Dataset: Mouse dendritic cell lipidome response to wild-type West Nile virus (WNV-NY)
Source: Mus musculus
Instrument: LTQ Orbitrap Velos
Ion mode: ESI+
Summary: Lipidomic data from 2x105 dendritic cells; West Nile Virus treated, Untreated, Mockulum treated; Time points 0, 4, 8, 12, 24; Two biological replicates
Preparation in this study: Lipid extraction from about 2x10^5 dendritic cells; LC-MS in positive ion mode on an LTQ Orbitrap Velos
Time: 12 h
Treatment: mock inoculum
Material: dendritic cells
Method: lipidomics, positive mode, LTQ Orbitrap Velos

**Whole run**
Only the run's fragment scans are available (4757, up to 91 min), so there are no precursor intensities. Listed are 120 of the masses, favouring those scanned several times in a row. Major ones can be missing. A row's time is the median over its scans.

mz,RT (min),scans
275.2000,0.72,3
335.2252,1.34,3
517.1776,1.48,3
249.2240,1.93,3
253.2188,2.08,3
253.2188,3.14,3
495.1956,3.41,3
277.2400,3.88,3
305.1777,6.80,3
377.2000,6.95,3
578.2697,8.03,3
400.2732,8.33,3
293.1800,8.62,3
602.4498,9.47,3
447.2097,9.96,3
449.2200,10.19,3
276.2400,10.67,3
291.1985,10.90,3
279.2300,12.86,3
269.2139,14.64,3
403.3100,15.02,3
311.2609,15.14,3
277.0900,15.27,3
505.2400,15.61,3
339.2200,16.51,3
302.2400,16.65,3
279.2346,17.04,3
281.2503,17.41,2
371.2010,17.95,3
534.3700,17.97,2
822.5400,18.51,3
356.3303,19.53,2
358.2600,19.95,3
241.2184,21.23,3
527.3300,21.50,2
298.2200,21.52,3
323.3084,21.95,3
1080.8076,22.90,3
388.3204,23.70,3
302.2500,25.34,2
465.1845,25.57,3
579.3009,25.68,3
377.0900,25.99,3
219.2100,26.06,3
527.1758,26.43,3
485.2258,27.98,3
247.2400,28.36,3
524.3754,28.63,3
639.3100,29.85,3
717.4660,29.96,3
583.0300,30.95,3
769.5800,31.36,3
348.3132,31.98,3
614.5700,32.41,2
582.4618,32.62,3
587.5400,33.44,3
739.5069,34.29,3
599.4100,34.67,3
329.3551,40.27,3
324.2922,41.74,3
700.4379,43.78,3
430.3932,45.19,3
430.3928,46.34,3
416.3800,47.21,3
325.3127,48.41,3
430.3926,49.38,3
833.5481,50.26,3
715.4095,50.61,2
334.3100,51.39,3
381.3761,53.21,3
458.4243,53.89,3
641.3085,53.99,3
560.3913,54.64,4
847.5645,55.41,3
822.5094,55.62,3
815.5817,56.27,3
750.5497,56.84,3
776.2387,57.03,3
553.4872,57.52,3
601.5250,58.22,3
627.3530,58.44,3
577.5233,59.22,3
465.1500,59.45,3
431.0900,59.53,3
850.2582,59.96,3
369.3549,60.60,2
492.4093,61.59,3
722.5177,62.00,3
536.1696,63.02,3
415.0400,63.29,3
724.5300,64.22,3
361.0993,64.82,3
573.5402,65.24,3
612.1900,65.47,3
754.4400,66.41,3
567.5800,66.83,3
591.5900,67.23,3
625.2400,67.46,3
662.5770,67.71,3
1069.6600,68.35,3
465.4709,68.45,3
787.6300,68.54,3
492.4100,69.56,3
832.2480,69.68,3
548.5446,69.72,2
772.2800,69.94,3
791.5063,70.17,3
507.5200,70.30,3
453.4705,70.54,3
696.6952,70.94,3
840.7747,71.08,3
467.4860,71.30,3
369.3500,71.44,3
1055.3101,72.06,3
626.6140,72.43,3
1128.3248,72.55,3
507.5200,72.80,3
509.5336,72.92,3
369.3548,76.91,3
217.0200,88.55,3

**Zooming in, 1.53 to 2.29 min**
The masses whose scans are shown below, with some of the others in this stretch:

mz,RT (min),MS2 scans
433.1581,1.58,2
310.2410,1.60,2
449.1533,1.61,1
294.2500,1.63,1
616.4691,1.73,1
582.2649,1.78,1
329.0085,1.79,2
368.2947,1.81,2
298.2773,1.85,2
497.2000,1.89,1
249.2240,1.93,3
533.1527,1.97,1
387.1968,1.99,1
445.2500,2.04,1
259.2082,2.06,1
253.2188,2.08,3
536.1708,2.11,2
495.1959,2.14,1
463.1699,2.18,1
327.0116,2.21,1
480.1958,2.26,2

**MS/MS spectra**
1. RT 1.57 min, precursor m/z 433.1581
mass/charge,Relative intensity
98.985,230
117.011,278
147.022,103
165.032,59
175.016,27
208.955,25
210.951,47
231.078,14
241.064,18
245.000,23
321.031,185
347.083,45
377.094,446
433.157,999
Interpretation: Tentative composition C19H31O7P2+. Estimated probability 0.54.
Chance of each structure for C19H30O7P2 [M+H]+:
  CC(C)(C)c1ccc(OP2(=O)OCC3(COP(=O)(O)C3)CO2)c(C(C)(C)C)c1 (in silico) 0.16
  other 0.84
Fragment ions:
  433.157 = precursor
  377.094 = C15H23O7P2+ loss of C4H8
  347.083 = C14H21O6P2+ loss of C5H10O
  321.031 = C11H15O7P2+ loss of C8H16
  245.000 = C5H11O7P2+ loss of C14H20
  241.064 = C11H14O4P+ loss of C8H17O3P
  175.016 = C6H8O4P+
  165.032 = C5H10O4P+
  147.022 = C5H8O3P+
  98.985 = H4O4P+

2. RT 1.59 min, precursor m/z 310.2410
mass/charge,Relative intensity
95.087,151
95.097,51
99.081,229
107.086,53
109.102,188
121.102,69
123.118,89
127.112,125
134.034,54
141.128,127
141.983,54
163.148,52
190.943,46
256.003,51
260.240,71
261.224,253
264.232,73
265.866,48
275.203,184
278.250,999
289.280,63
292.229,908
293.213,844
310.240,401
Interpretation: The ion is C18H32NO3+. Estimated probability 0.98.
Fragment ions:
  310.240 = precursor
  293.213 = C18H29O3+ loss of NH3
  292.229 = C18H30NO2+ loss of H2O
  275.203 = C18H27O2+ loss of H2O + NH3
  141.128 = C9H17O+ loss of C9H15NO2
  127.112 = C8H15O+ loss of C10H17NO2
  123.118 = C9H15+ loss of C9H17NO3
  121.102 = C9H13+ loss of C9H19NO3
  109.102 = C8H13+
  107.086 = C8H11+
  99.081 = C6H11O+
  95.087 = C7H11+

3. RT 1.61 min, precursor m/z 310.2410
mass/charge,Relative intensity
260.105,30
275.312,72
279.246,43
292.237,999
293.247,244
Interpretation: The ion is C18H32NO3+. This scan alone may not settle the call. Some main peaks are unassigned, so the spectrum may be mixed.

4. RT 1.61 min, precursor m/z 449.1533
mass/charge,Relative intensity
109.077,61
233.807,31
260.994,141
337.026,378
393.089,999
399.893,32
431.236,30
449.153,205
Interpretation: Mass differences fit C4H8 to 393.089. Low-mass fragments fit 109.077 C6H9N2+. Formula candidates: C20H25N4O6S+, score 0.29.

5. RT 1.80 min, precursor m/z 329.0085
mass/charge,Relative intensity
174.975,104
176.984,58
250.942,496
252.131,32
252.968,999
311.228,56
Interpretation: Likely inorganic or metal-containing ion. Estimated probability 0.80.

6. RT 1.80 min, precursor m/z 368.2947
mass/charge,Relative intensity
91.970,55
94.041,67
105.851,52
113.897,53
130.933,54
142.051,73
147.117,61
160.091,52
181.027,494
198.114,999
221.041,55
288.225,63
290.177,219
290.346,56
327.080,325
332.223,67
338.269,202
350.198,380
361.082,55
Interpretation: Low-mass fragments fit 147.117 C11H15+, 142.051 C6H8NO3+, 94.041 C4H4N3+.

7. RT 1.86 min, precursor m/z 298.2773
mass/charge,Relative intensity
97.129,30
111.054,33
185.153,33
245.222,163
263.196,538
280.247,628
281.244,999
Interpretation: Tentative composition C18H36NO2+. Another ion of the same compound would help confirm this. Some main peaks are unassigned, so the spectrum may be mixed.

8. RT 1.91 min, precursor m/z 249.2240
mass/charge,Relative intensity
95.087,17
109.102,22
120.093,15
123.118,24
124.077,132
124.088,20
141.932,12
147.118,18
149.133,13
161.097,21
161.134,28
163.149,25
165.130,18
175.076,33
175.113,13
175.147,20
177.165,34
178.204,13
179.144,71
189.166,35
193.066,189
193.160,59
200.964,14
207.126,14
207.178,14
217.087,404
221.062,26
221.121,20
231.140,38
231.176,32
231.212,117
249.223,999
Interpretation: Tentative composition C17H29O+. This scan alone may not settle the call.

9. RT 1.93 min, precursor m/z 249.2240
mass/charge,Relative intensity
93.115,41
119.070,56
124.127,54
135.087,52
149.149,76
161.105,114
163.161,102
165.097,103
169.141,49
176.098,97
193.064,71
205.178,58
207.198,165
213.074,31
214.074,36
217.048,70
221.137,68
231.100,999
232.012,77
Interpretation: Tentative composition C17H29O+. This scan alone may not settle the call. Some main peaks are unassigned, so the spectrum may be mixed.

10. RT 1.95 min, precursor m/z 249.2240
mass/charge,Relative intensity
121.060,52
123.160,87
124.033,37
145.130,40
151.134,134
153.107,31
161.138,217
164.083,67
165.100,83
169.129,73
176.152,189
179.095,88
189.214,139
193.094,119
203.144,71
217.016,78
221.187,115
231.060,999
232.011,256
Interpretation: Tentative composition C17H29O+. This scan alone may not settle the call. Some main peaks are unassigned, so the spectrum may be mixed.

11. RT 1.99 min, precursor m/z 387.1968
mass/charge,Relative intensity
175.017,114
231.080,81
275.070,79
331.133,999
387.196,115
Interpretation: Mass differences fit C4H8 to 331.133. Formula candidates: C19H32O6P+, score 0.42.

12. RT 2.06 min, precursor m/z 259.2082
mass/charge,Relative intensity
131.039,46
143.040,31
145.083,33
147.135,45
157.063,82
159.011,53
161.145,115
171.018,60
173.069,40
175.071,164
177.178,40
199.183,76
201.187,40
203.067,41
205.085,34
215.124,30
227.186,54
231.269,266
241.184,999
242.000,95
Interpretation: Tentative composition C18H27O+. This scan alone may not settle the call. Some main peaks are unassigned, so the spectrum may be mixed.

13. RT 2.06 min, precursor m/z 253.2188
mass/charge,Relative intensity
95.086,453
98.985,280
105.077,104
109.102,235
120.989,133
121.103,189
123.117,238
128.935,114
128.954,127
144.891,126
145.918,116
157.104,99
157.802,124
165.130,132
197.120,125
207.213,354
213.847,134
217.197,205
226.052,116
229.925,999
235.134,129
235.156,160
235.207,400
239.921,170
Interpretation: Likely formula C16H28O2 ([M+H]+, ion C16H29O2+).

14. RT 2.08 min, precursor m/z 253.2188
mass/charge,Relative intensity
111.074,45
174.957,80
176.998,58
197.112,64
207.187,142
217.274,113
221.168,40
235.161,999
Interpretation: Tentative composition C16H29O2+. This scan alone may not settle the call. Some main peaks are unassigned, so the spectrum may be mixed.

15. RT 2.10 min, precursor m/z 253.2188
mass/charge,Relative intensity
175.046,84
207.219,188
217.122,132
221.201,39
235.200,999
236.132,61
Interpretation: Tentative composition C16H29O2+. This scan alone may not settle the call. Some main peaks are unassigned, so the spectrum may be mixed.

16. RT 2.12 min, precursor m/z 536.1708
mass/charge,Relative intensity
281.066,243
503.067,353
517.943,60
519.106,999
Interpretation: Likely siloxane background ion. This scan alone may not settle the call. Estimated probability 0.93.

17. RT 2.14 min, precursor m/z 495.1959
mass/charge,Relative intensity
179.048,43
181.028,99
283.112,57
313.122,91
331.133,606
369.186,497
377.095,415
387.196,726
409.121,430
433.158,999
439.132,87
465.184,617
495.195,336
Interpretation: Mass differences fit CH2O to 465.184. Formula candidates: C21H37O9P2+, score 0.59. Top candidate: [M+H]+ of C21H36O9P2. Under C21H37O9P2+: assigned ions: 465.184 C20H35O8P2+, 439.132 C17H29O9P2+, 433.158 C19H31O7P2+, 409.121 C16H27O8P2+, 387.196 C19H32O6P+, 377.095 C15H23O7P2+, 369.186 C19H30O5P+, 331.133 C15H24O6P+, 313.122 C15H22O5P+, 283.112 C14H20O4P+, 181.028 C5H10O5P+, 179.048 C6H12O4P+.

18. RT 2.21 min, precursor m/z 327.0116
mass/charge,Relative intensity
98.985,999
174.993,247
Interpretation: Tentative composition C9H19Cl3O4P+. Estimated probability 0.88. Class: Organic phosphoric acids and derivatives.

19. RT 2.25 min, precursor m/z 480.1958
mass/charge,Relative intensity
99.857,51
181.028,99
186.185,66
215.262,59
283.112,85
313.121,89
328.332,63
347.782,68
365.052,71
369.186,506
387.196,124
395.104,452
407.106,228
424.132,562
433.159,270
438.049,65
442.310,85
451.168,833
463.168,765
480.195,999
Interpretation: Mass differences fit NH3 to 463.168, C4H8 to 424.132.

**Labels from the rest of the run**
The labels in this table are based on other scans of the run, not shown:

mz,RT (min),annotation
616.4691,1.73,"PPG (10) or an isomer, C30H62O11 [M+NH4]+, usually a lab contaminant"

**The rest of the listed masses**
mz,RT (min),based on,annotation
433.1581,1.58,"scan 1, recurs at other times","tentatively C19H31O7P2+ (perhaps background, or a peak's tail)"
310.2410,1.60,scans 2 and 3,C18H32NO3+
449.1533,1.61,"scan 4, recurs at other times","unknown (perhaps background, or a peak's tail)"
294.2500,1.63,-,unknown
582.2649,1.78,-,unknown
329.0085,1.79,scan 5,probably an inorganic or metal-containing ion
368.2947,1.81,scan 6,unknown
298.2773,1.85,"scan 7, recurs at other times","tentatively C18H36NO2+ (the spectrum may be mixed) (perhaps background, or a peak's tail)"
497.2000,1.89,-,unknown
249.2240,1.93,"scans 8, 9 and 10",tentatively C17H29O+
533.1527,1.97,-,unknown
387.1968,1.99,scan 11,unknown
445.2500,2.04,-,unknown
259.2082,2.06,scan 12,tentatively C18H27O+ (the spectrum may be mixed)
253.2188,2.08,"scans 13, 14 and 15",probably C16H28O2 [M+H]+
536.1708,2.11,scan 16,probably a siloxane background ion
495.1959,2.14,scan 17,unknown
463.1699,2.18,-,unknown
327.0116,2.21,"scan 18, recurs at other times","tentatively C9H19Cl3O4P+ (perhaps background, or a peak's tail)"
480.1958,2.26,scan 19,unknown